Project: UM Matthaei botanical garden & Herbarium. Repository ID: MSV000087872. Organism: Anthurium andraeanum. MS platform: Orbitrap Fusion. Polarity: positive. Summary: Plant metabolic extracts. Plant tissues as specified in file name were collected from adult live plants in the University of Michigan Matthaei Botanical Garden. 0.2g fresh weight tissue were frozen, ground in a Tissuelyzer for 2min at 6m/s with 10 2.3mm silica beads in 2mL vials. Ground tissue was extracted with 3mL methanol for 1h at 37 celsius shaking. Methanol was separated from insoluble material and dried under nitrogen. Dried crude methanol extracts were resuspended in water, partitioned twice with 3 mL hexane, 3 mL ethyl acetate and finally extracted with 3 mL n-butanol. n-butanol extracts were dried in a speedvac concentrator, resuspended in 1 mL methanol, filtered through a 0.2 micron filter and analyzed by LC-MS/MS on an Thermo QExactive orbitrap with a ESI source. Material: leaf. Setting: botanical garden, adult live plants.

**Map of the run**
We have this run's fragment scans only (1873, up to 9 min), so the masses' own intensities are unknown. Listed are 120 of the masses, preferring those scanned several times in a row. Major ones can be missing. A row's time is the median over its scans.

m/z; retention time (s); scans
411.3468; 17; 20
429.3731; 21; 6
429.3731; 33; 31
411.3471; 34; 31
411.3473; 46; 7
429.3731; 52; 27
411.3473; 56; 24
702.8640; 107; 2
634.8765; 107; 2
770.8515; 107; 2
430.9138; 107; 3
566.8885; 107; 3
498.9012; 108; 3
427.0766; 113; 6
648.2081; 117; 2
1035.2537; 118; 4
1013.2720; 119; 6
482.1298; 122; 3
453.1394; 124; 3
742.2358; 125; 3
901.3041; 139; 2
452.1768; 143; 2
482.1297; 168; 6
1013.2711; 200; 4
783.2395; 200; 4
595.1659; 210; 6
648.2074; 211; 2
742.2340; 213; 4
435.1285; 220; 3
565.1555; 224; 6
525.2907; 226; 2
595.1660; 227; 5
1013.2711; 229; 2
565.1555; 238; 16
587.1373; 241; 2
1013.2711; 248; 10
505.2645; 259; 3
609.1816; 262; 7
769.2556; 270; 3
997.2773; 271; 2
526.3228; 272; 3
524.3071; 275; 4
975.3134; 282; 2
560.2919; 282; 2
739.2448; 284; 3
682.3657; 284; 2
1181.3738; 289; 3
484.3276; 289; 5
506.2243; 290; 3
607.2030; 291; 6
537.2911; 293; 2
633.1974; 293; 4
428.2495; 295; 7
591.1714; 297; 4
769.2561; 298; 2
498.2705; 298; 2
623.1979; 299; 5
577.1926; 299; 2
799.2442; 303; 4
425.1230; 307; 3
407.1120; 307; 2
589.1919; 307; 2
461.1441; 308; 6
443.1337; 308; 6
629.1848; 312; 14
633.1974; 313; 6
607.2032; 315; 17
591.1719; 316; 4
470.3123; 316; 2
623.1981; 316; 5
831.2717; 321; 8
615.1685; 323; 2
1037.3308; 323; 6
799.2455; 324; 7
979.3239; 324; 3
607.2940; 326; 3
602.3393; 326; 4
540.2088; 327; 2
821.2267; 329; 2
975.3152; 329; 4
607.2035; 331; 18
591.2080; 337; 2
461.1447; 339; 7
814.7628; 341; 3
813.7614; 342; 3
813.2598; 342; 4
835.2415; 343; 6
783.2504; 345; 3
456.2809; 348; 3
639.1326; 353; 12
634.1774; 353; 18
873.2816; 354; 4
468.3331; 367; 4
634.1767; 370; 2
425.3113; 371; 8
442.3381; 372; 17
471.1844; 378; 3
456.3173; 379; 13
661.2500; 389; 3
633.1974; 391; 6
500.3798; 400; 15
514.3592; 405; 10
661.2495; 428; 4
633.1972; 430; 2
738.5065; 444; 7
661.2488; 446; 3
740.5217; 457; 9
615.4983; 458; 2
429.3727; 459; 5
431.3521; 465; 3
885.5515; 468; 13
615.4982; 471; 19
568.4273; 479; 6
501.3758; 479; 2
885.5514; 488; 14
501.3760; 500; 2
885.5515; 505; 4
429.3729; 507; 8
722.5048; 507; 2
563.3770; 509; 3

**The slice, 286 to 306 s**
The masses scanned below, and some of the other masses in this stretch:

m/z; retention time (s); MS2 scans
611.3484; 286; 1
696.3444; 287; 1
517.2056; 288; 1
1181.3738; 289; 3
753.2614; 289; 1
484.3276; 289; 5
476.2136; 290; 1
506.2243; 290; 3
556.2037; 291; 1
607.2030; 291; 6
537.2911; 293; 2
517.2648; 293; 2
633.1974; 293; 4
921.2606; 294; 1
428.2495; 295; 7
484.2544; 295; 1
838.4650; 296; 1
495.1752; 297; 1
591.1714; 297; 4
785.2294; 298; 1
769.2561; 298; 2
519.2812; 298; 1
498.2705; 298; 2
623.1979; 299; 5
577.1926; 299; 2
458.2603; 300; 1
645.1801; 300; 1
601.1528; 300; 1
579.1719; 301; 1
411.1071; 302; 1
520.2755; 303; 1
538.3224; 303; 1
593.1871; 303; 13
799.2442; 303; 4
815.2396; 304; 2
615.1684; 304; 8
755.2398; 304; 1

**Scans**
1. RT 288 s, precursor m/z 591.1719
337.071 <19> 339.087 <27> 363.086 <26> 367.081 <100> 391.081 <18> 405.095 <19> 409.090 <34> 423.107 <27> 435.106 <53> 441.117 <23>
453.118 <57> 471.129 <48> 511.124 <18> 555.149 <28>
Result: C28H31O14+; most likely C28H30O14 as [M+H]+. No structure assigned. Likely class: Flavonoids.
Assigned peaks:
  555.149 C28H27O12+
  511.124 C26H23O11+
  471.129 C24H23O10+
  453.118 C24H21O9+
  441.117 C23H21O9+
  423.107 C23H19O8+
  409.090 C22H17O8+
  367.081 C20H15O7+
  363.086 C21H15O6+
  339.087 C19H15O6+
  337.071 C19H13O6+

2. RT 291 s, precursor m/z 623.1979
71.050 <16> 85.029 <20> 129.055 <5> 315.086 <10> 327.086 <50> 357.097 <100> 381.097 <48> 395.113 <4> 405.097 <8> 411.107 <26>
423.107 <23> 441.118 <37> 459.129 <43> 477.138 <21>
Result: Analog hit: embinin | COc1ccc(-c2cc(=O)c3c(O)c(C4OC(CO)C(O)C(O)C4OC4OC(C)C(O)C(O)C4O)c(OC)cc3o2)cc1 | [M+H]+ | delta +15.9949 | +O. 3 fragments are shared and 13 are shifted. Likely C29H34O15, observed as [M+H]+. Most simply an extra oxygen (hydroxylated or oxidized form), position undetermined.
Assigned peaks:
  459.129 C23H23O10+
  441.118 C23H21O9+
  411.107 C22H19O8+
  395.113 C22H19O7+
  381.097 C21H17O7+
  357.097 C19H17O7+
  327.086 C18H15O6+
  315.086 C17H15O6+
  129.055 C6H9O3+
  85.029 C4H5O2+
  71.050 C4H7O+

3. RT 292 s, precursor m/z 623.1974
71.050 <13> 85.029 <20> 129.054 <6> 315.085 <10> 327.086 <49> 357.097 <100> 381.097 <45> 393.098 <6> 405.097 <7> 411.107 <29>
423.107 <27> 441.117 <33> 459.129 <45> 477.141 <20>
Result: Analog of embinin (COc1ccc(-c2cc(=O)c3c(O)c(C4OC(CO)C(O)C(O)C4OC4OC(C)C(O)C(O)C4O)c(OC)cc3o2)cc1); mass difference +15.9949, +O. 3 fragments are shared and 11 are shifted. Likely C29H34O15, observed as [M+H]+. Suggests an extra oxygen (hydroxylated or oxidized form).
Assigned peaks:
  459.129 C23H23O10+
  441.117 C23H21O9+
  411.107 C22H19O8+
  381.097 C21H17O7+
  357.097 C19H17O7+
  327.086 C18H15O6+
  129.054 C6H9O3+
  85.029 C4H5O2+
  71.050 C4H7O+

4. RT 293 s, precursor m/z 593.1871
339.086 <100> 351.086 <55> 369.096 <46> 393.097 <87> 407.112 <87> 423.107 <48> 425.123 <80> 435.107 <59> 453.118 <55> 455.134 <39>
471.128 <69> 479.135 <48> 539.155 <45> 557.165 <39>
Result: C28H33O14+; most likely C28H32O14 as [M+H]+. No structure assigned. Likely class: Flavonoids.
Assigned peaks:
  557.165 C28H29O12+
  539.155 C28H27O11+
  479.135 C26H23O9+
  471.128 C24H23O10+
  455.134 C24H23O9+
  425.123 C23H21O8+
  369.096 C20H17O7+
  351.086 C20H15O6+
  339.086 C19H15O6+

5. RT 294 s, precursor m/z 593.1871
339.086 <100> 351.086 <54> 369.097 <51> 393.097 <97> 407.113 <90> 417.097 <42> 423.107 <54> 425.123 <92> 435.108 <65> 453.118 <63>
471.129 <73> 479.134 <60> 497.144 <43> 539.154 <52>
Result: C28H33O14+; most likely C28H32O14 as [M+H]+. No structure assigned.
Assigned peaks:
  539.154 C28H27O11+
  497.144 C26H25O10+
  479.134 C26H23O9+
  471.129 C24H23O10+
  425.123 C23H21O8+
  369.097 C20H17O7+
  351.086 C20H15O6+
  339.086 C19H15O6+

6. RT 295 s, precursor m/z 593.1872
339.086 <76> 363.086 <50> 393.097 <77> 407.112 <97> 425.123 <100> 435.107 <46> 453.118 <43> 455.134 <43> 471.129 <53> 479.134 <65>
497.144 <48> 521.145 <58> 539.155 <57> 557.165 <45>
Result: C28H33O14+; most likely C28H32O14 as [M+H]+. No structure assigned. Likely class: Flavonoids.
Assigned peaks:
  557.165 C28H29O12+
  539.155 C28H27O11+
  521.145 C28H25O10+
  497.144 C26H25O10+
  479.134 C26H23O9+
  471.129 C24H23O10+
  455.134 C24H23O9+
  425.123 C23H21O8+
  339.086 C19H15O6+

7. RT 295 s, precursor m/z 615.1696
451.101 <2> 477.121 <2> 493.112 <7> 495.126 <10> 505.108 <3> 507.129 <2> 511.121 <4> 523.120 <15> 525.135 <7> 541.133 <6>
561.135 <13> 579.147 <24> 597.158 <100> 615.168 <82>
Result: Elutes with scan 4, and together they fit one molecule, C28H32O14, as [M+H]+ there and [M+Na]+ here. So this ion is probably C28H32NaO14+.
Assigned peaks:
  615.168 precursor
  597.158 C28H30NaO13+
  523.120 C25H24NaO11+
  495.126 C24H24NaO10+

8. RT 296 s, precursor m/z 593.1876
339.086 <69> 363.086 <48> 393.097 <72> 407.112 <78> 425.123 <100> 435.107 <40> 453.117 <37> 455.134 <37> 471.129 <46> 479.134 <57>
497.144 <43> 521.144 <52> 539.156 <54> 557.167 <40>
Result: C28H33O14+; most likely C28H32O14 as [M+H]+. No structure assigned. Likely class: Flavonoids.
Assigned peaks:
  557.167 C28H29O12+
  539.156 C28H27O11+
  521.144 C28H25O10+
  497.144 C26H25O10+
  479.134 C26H23O9+
  471.129 C24H23O10+
  455.134 C24H23O9+
  425.123 C23H21O8+
  339.086 C19H15O6+

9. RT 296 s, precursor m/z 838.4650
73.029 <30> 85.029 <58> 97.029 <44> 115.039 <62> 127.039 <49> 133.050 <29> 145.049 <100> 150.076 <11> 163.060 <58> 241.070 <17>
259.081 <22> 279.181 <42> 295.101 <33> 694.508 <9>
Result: C36H72NO20+; most likely C18H34O10 as [2M+NH4]+. No structure assigned. Likely class: Fatty Acyls. Another ion of the same compound would help confirm this.
Assigned peaks:
  279.181 C13H27O6+
  259.081 C11H15O7+
  241.070 C11H13O6+
  163.060 C6H11O5+
  150.076 C5H12NO4+
  145.049 C6H9O4+
  133.050 C5H9O4+
  127.039 C6H7O3+
  115.039 C5H7O3+
  97.029 C5H5O2+
  85.029 C4H5O2+
  73.029 C3H5O2+

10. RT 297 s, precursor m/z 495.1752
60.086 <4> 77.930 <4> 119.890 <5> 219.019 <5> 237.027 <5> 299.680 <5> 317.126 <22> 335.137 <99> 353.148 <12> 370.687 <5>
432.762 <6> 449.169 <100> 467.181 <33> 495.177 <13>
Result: Ranked ion formulas (unconfirmed): C26H27N2O8+, score 0.38; C19H32N2O11P+, score 0.09. Neutral losses: CO to 467.181, CH2O2 to 449.169.

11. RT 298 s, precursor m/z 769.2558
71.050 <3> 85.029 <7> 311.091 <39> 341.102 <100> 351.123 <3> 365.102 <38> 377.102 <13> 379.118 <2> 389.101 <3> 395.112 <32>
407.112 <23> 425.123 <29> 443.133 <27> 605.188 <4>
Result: C35H45O19+; most likely C35H44O19 as [M+H]+. No structure assigned. Likely class: Flavonoids.
Chance of each structure for C35H44O19 [M+H]+:
  COc1ccc(-c2cc(=O)c3c(O)c(C4OC(CO)C(O)C(O)C4OC4OC(CO)C(O)C(O)C4OC4OC(C)C(O)C(O)C4O)c(OC)cc3o2)cc1 (in silico) (0.06)
  COc1ccc(-c2cc(=O)c3c(O)c(C4OC(CO)C(O)C(OC5OC(CO)C(O)C(O)C5O)C4OC4OC(C)C(O)C(O)C4O)c(OC)cc3o2)cc1 (in silico) (0.06)
  none of these (0.88)
Assigned peaks:
  443.133 C23H23O9+
  425.123 C23H21O8+
  407.112 C23H19O7+
  395.112 C22H19O7+
  377.102 C22H17O6+
  365.102 C21H17O6+
  341.102 C19H17O6+
  311.091 C18H15O5+
  85.029 C4H5O2+

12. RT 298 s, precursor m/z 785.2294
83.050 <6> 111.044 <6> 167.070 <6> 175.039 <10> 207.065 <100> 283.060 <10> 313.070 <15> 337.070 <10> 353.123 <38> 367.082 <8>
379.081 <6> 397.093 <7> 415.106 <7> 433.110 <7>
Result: C38H41O18+; most likely C38H40O18 as [M+H]+. No structure assigned. Likely class: Flavonoids.
Chance of each structure for C38H40O18 [M+H]+:
  COc1cc(C=CC(=O)OC2C(C)OC(OC3C(c4c(O)cc5oc(-c6ccc(O)cc6)cc(=O)c5c4O)OC(CO)C(O)C3O)C(O)C2O)cc(OC)c1O (in silico) (0.18)
  COc1cc(C=CC(=O)OC2C(OC3C(c4c(O)cc5oc(-c6ccc(O)cc6)cc(=O)c5c4O)OC(CO)C(O)C3O)OC(C)C(O)C2O)cc(OC)c1O (in silico) (0.03)
  none of these (0.79)
Assigned peaks:
  397.093 C21H17O8+
  379.081 C21H15O7+
  367.082 C20H15O7+
  353.123 C17H21O8+
  337.070 C19H13O6+
  313.070 C17H13O6+
  283.060 C16H11O5+
  207.065 C11H11O4+
  175.039 C10H7O3+
  167.070 C9H11O3+
  111.044 C6H7O2+
  83.050 C5H7O+

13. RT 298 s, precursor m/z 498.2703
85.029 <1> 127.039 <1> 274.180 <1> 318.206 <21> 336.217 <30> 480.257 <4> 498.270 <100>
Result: Ion formula C25H40NO9+; adduct and structure open.
Assigned peaks:
  498.270 precursor
  336.217 C19H30NO4+
  318.206 C19H28NO3+
  274.180 C17H24NO2+
  85.029 C4H5O2+

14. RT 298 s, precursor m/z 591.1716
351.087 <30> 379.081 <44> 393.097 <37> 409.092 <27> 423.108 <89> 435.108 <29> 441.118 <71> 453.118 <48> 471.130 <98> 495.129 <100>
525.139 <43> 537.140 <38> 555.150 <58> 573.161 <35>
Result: C28H31O14+; most likely C28H30O14 as [M+H]+. No structure assigned. Likely class: Flavonoids.
Assigned peaks:
  573.161 C28H29O13+
  555.150 C28H27O12+
  537.140 C28H25O11+
  525.139 C27H25O11+
  495.129 C26H23O10+
  471.130 C24H23O10+
  453.118 C24H21O9+
  441.118 C23H21O9+
  423.108 C23H19O8+
  409.092 C22H17O8+
  393.097 C22H17O7+
  379.081 C21H15O7+
  351.087 C20H15O6+

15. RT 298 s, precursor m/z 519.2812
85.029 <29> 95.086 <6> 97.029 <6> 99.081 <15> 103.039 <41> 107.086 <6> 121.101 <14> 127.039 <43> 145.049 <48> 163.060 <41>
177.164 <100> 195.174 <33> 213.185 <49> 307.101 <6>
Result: C25H43O11+; most likely C25H42O11 as [M+H]+. No structure assigned.
Assigned peaks:
  307.101 C12H19O9+
  213.185 C13H25O2+
  195.174 C13H23O+
  177.164 C13H21+
  163.060 C6H11O5+
  145.049 C6H9O4+
  127.039 C6H7O3+
  121.101 C9H13+
  107.086 C8H11+
  103.039 C4H7O3+
  99.081 C6H11O+
  97.029 C5H5O2+
  95.086 C7H11+
  85.029 C4H5O2+

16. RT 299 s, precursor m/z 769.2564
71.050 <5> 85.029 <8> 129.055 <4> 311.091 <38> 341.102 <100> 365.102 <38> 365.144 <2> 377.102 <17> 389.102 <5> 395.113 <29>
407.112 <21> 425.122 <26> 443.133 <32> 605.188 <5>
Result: C35H45O19+; most likely C35H44O19 as [M+H]+. No structure assigned. Likely class: Flavonoids.
Chance of each structure for C35H44O19 [M+H]+:
  COc1ccc(-c2cc(=O)c3c(O)c(C4OC(CO)C(O)C(O)C4OC4OC(CO)C(O)C(O)C4OC4OC(C)C(O)C(O)C4O)c(OC)cc3o2)cc1 (in silico) (0.06)
  COc1ccc(-c2cc(=O)c3c(O)c(C4OC(CO)C(O)C(OC5OC(CO)C(O)C(O)C5O)C4OC4OC(C)C(O)C(O)C4O)c(OC)cc3o2)cc1 (in silico) (0.06)
  none of these (0.88)
Assigned peaks:
  605.188 C29H33O14+
  443.133 C23H23O9+
  425.122 C23H21O8+
  407.112 C23H19O7+
  395.113 C22H19O7+
  389.102 C23H17O6+
  377.102 C22H17O6+
  365.102 C21H17O6+
  341.102 C19H17O6+
  311.091 C18H15O5+
  85.029 C4H5O2+
  71.050 C4H7O+

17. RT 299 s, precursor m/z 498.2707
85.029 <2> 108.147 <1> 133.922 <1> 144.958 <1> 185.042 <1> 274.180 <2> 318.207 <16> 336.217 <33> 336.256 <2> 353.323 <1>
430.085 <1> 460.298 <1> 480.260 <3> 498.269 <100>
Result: C25H40NO9+; most likely C25H39NO9 as [M+H]+. No structure assigned.
Assigned peaks:
  498.269 precursor
  480.260 C25H38NO8+
  336.217 C19H30NO4+
  318.207 C19H28NO3+
  274.180 C17H24NO2+
  85.029 C4H5O2+

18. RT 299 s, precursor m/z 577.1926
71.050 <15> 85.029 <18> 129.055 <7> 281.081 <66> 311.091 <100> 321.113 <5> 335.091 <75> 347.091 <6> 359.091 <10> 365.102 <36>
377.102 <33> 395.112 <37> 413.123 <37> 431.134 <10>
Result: Level 3: related to the [M+H]+ ion of embinin, COc1ccc(-c2cc(=O)c3c(O)c(C4OC(CO)C(O)C(O)C4OC4OC(C)C(O)C(O)C4O)c(OC)cc3o2)cc1, with -CH2O (-30.0106 Da). 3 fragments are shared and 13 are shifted. Likely C28H32O13, observed as [M+H]+.
Assigned peaks:
  413.123 C22H21O8+
  395.112 C22H19O7+
  365.102 C21H17O6+
  335.091 C20H15O5+
  321.113 C20H17O4+
  311.091 C18H15O5+
  281.081 C17H13O4+
  129.055 C6H9O3+
  85.029 C4H5O2+
  71.050 C4H7O+

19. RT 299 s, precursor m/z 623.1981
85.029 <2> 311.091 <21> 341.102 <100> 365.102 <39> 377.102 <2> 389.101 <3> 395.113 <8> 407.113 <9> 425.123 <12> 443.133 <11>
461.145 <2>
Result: Tentatively COc1ccc(-c2cc(=O)c3c(O)c(C4OC(CO)C(O)C(O)C4OC4OC(CO)C(O)C(O)C4O)c(OC)cc3o2)cc1 or a related isomer (C29H34O15, [M+H]+). Likely class: Flavonoids.
Assigned peaks:
  443.133 C23H23O9+
  425.123 C23H21O8+
  395.113 C22H19O7+
  365.102 C21H17O6+
  341.102 C19H17O6+
  311.091 C18H15O5+

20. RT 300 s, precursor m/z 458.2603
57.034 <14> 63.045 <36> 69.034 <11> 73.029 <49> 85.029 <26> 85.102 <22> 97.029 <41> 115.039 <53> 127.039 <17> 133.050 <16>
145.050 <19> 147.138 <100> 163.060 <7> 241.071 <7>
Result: C19H40NO11+; most likely C19H36O11 as [M+NH4]+. No structure assigned.
Chance of each structure for C19H36O11 [M+NH4]+:
  CCCCCCOCCOC1OC(COC2OCC(O)C(O)C2O)C(O)C(O)C1O (in silico) (0.10)
  none of these (0.90)
Assigned peaks:
  241.071 C11H13O6+
  163.060 C6H11O5+
  147.138 C8H19O2+
  145.050 C6H9O4+
  133.050 C5H9O4+
  127.039 C6H7O3+
  115.039 C5H7O3+
  97.029 C5H5O2+
  85.102 C6H13+
  85.029 C4H5O2+
  73.029 C3H5O2+
  69.034 C4H5O+
  63.045 C2H7O2+
  57.034 C3H5O+

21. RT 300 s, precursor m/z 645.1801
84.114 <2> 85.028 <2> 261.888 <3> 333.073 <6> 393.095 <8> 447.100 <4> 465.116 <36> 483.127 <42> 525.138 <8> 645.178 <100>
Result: Comes out with scan 19, and together they fit one molecule, C29H34O15, as [M+H]+ there and [M+Na]+ here. That would make the ion C29H34NaO15+.
Assigned peaks:
  645.178 precursor
  483.127 C23H24NaO10+
  465.116 C23H22NaO9+
  393.095 C20H18NaO7+
  333.073 C18H14NaO5+
  85.028 C4H5O2+

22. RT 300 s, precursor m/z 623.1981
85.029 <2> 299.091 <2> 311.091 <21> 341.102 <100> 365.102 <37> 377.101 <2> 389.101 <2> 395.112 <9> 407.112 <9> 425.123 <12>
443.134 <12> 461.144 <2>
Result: Tentatively COc1ccc(-c2cc(=O)c3c(O)c(C4OC(CO)C(O)C(O)C4OC4OC(CO)C(O)C(O)C4O)c(OC)cc3o2)cc1 or a related isomer (C29H34O15, [M+H]+). Likely class: Flavonoids.
Assigned peaks:
  443.134 C23H23O9+
  425.123 C23H21O8+
  395.112 C22H19O7+
  365.102 C21H17O6+
  341.102 C19H17O6+
  311.091 C18H15O5+

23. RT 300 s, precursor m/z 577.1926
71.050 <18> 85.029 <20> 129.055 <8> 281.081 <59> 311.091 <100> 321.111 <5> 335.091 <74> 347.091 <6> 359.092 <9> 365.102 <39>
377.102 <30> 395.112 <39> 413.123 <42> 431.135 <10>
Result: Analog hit: embinin | COc1ccc(-c2cc(=O)c3c(O)c(C4OC(CO)C(O)C(O)C4OC4OC(C)C(O)C(O)C4O)c(OC)cc3o2)cc1 | [M+H]+ | delta -30.0106 | -CH2O. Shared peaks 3, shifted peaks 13. So [M+H]+ of C28H32O13.
Assigned peaks:
  413.123 C22H21O8+
  395.112 C22H19O7+
  365.102 C21H17O6+
  335.091 C20H15O5+
  321.111 C20H17O4+
  311.091 C18H15O5+
  281.081 C17H13O4+
  129.055 C6H9O3+
  85.029 C4H5O2+
  71.050 C4H7O+

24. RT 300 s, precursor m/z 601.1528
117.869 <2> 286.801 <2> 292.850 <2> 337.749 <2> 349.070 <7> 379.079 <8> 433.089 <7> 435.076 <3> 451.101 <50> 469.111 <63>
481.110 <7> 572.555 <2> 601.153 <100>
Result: Tentatively Swertisin 2''-O-arabinoside, COc1cc2oc(-c3ccc(O)cc3)cc(=O)c2c(O)c1C1OC(CO)C(O)C(O)C1OC1OCC(O)C(O)C1O or a related isomer (C27H30O14, [M+Na]+). Likely class: Flavonoids.
Assigned peaks:
  601.153 precursor
  481.110 C23H22NaO10+
  469.111 C22H22NaO10+
  451.101 C22H20NaO9+
  433.089 C22H18NaO8+
  379.079 C19H16NaO7+

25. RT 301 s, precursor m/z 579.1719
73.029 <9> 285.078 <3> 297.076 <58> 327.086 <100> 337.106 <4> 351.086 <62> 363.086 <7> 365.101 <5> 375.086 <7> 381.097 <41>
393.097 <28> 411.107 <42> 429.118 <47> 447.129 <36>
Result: Comes out with scan 24, and together they fit one molecule, C27H30O14, as [M+Na]+ there and [M+H]+ here. So this ion is probably C27H31O14+.
Assigned peaks:
  447.129 C22H23O10+
  429.118 C22H21O9+
  411.107 C22H19O8+
  381.097 C21H17O7+
  365.101 C21H17O6+
  351.086 C20H15O6+
  327.086 C18H15O6+
  297.076 C17H13O5+
  73.029 C3H5O2+

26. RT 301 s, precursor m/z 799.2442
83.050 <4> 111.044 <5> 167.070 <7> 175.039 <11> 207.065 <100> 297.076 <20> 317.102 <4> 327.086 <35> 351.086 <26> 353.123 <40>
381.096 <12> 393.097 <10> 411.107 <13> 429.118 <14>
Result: C39H43O18+; most likely C39H42O18 as [M+H]+. No structure assigned.
Assigned peaks:
  429.118 C22H21O9+
  411.107 C22H19O8+
  393.097 C22H17O7+
  381.096 C21H17O7+
  353.123 C17H21O8+
  351.086 C20H15O6+
  327.086 C18H15O6+
  317.102 C17H17O6+
  297.076 C17H13O5+
  207.065 C11H11O4+
  175.039 C10H7O3+
  167.070 C9H11O3+
  111.044 C6H7O2+
  83.050 C5H7O+

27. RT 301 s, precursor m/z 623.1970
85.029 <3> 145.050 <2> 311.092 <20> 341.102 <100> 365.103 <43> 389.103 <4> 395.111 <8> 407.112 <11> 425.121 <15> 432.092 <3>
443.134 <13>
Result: Tentatively COc1ccc(-c2cc(=O)c3c(O)c(C4OC(CO)C(O)C(O)C4OC4OC(CO)C(O)C(O)C4O)c(OC)cc3o2)cc1 or a related isomer (C29H34O15, [M+H]+). Likely class: Flavonoids.
Assigned peaks:
  443.134 C23H23O9+
  395.111 C22H19O7+
  365.103 C21H17O6+
  341.102 C19H17O6+
  311.092 C18H15O5+

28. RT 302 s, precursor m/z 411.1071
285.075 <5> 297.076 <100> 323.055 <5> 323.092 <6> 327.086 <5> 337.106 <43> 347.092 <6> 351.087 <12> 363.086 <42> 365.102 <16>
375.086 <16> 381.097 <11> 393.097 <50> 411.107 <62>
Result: Ion formula C22H19O8+; adduct and structure open. Likely class: Flavonoids.
Assigned peaks:
  411.107 precursor
  393.097 C22H17O7+
  381.097 C21H17O7+
  375.086 C22H15O6+
  365.102 C21H17O6+
  363.086 C21H15O6+
  351.087 C20H15O6+
  347.092 C21H15O5+
  337.106 C20H17O5+
  327.086 C18H15O6+
  323.092 C19H15O5+
  323.055 C18H11O6+
  297.076 C17H13O5+
  285.075 C16H13O5+

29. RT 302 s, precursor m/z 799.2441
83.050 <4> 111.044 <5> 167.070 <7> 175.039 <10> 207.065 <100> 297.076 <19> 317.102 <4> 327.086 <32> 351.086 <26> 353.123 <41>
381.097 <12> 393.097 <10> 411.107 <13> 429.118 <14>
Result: C39H43O18+; most likely C39H42O18 as [M+H]+. No structure assigned. Likely class: Flavonoids.
Assigned peaks:
  429.118 C22H21O9+
  411.107 C22H19O8+
  393.097 C22H17O7+
  381.097 C21H17O7+
  353.123 C17H21O8+
  351.086 C20H15O6+
  327.086 C18H15O6+
  317.102 C17H17O6+
  297.076 C17H13O5+
  207.065 C11H11O4+
  175.039 C10H7O3+
  167.070 C9H11O3+
  111.044 C6H7O2+
  83.050 C5H7O+

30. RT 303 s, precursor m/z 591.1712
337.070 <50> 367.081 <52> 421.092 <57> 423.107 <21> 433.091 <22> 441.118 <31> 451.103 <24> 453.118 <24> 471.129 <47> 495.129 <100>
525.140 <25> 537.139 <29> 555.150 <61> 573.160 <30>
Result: C28H31O14+; most likely C28H30O14 as [M+H]+. No structure assigned. Likely class: Flavonoids.
Assigned peaks:
  573.160 C28H29O13+
  555.150 C28H27O12+
  537.139 C28H25O11+
  525.140 C27H25O11+
  495.129 C26H23O10+
  471.129 C24H23O10+
  453.118 C24H21O9+
  441.118 C23H21O9+
  423.107 C23H19O8+
  367.081 C20H15O7+
  337.070 C19H13O6+

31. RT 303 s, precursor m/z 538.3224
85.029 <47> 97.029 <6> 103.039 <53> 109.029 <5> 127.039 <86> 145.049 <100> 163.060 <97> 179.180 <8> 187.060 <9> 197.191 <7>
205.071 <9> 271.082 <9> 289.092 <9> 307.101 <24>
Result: C25H48NO11+; most likely C25H44O11 as [M+NH4]+. No structure assigned.
Assigned peaks:
  307.101 C12H19O9+
  289.092 C12H17O8+
  271.082 C12H15O7+
  205.071 C8H13O6+
  197.191 C13H25O+
  187.060 C8H11O5+
  179.180 C13H23+
  163.060 C6H11O5+
  145.049 C6H9O4+
  127.039 C6H7O3+
  109.029 C6H5O2+
  103.039 C4H7O3+
  97.029 C5H5O2+
  85.029 C4H5O2+

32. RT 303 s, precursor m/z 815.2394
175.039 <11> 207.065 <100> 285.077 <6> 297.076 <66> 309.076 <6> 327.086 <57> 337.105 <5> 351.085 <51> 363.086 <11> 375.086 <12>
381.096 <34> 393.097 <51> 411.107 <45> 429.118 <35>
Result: C39H43O19+; most likely C39H42O19 as [M+H]+. No structure assigned. Likely class: Flavonoids.
Chance of each structure for C39H42O19 [M+H]+:
  Spinosin 6'''-(E)-sinapoyl ester, COc1cc(C=CC(=O)OCC2OC(OC3C(c4c(OC)cc5oc(-c6ccc(O)cc6)cc(=O)c5c4O)OC(CO)C(O)C3O)C(O)C(O)C2O)cc(OC)c1O (0.24)
  none of these (0.76)
Assigned peaks:
  429.118 C22H21O9+
  411.107 C22H19O8+
  393.097 C22H17O7+
  381.096 C21H17O7+
  375.086 C22H15O6+
  363.086 C21H15O6+
  327.086 C18H15O6+
  309.076 C18H13O5+
  297.076 C17H13O5+
  285.077 C16H13O5+
  207.065 C11H11O4+
  175.039 C10H7O3+

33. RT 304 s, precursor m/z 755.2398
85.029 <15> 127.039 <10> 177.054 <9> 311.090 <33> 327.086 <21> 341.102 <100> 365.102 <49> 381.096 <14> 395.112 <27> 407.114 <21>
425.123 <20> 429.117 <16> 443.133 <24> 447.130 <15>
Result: C34H43O19+; most likely C34H42O19 as [M+H]+. No structure assigned. Likely class: Flavonoids.
Assigned peaks:
  447.130 C22H23O10+
  443.133 C23H23O9+
  429.117 C22H21O9+
  425.123 C23H21O8+
  407.114 C23H19O7+
  395.112 C22H19O7+
  381.096 C21H17O7+
  365.102 C21H17O6+
  341.102 C19H17O6+
  327.086 C18H15O6+
  177.054 C10H9O3+
  127.039 C6H7O3+
  85.029 C4H5O2+

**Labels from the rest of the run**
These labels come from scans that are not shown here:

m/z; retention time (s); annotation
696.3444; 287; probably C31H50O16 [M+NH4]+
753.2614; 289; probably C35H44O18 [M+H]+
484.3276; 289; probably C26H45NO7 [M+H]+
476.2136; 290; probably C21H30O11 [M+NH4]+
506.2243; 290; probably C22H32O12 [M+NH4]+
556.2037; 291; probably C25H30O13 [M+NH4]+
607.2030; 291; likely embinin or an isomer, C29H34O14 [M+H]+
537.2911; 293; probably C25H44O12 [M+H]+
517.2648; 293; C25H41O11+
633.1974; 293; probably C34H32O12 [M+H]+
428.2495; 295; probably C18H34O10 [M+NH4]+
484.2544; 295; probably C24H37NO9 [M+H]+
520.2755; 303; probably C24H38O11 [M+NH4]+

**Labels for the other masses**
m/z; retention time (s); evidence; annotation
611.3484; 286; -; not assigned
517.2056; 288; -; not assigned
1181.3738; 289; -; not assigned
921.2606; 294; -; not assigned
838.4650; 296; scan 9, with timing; probably [2M+NH4]+ of the molecule that gives 428.2495 (C18H34O10)
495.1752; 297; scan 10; not assigned
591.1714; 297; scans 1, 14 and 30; probably C28H30O14 [M+H]+
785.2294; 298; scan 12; probably C38H40O18 [M+H]+
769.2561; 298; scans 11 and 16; probably C35H44O19 [M+H]+
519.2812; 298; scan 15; probably C25H42O11 [M+H]+
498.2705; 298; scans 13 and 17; probably C25H39NO9 [M+H]+
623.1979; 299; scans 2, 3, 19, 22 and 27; tentatively COc1ccc(-c2cc(=O)c3c(O)c(C4OC(CO)C(O)C(O)C4OC4OC(CO)C(O)C(O)C4O)c(OC)cc3o2)cc1 or an isomer, C29H34O15 [M+H]+
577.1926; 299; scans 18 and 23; probably C28H32O13 [M+H]+
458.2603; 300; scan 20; probably C19H36O11 [M+NH4]+
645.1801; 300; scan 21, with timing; probably [M+Na]+ of the molecule that gives 623.1979 (C29H34O15)
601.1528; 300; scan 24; tentatively Swertisin 2''-O-arabinoside or an isomer, C27H30O14 [M+Na]+
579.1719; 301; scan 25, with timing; probably [M+H]+ of the molecule that gives 601.1528 (tentatively Swertisin 2''-O-arabinoside or an isomer)
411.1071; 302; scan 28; C22H19O8+
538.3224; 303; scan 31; probably C25H44O11 [M+NH4]+
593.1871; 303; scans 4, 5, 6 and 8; probably C28H32O14 [M+H]+
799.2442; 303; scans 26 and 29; probably C39H42O18 [M+H]+
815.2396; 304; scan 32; probably C39H42O19 [M+H]+
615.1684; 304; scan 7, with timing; probably [M+Na]+ of the molecule that gives 593.1871 (C28H32O14)
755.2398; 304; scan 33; probably C34H42O19 [M+H]+

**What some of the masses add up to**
- At 295 s, 2 masses probably come from one molecule, C18H34O10: 428.2495 [M+NH4]+ and 838.4650 [2M+NH4]+.
- At 299 s, 2 masses probably come from one molecule, tentatively COc1ccc(-c2cc(=O)c3c(O)c(C4OC(CO)C(O)C(O)C4OC4OC(CO)C(O)C(O)C4O)c(OC)cc3o2)cc1 or an isomer (C29H34O15): 623.1979 [M+H]+ and 645.1801 [M+Na]+.
- At 300 s, 2 masses probably come from one molecule, tentatively Swertisin 2''-O-arabinoside or an isomer (C27H30O14): 601.1528 [M+Na]+ and 579.1719 [M+H]+.
- At 303 s, 2 masses probably come from one molecule, C28H32O14: 593.1871 [M+H]+ and 615.1684 [M+Na]+.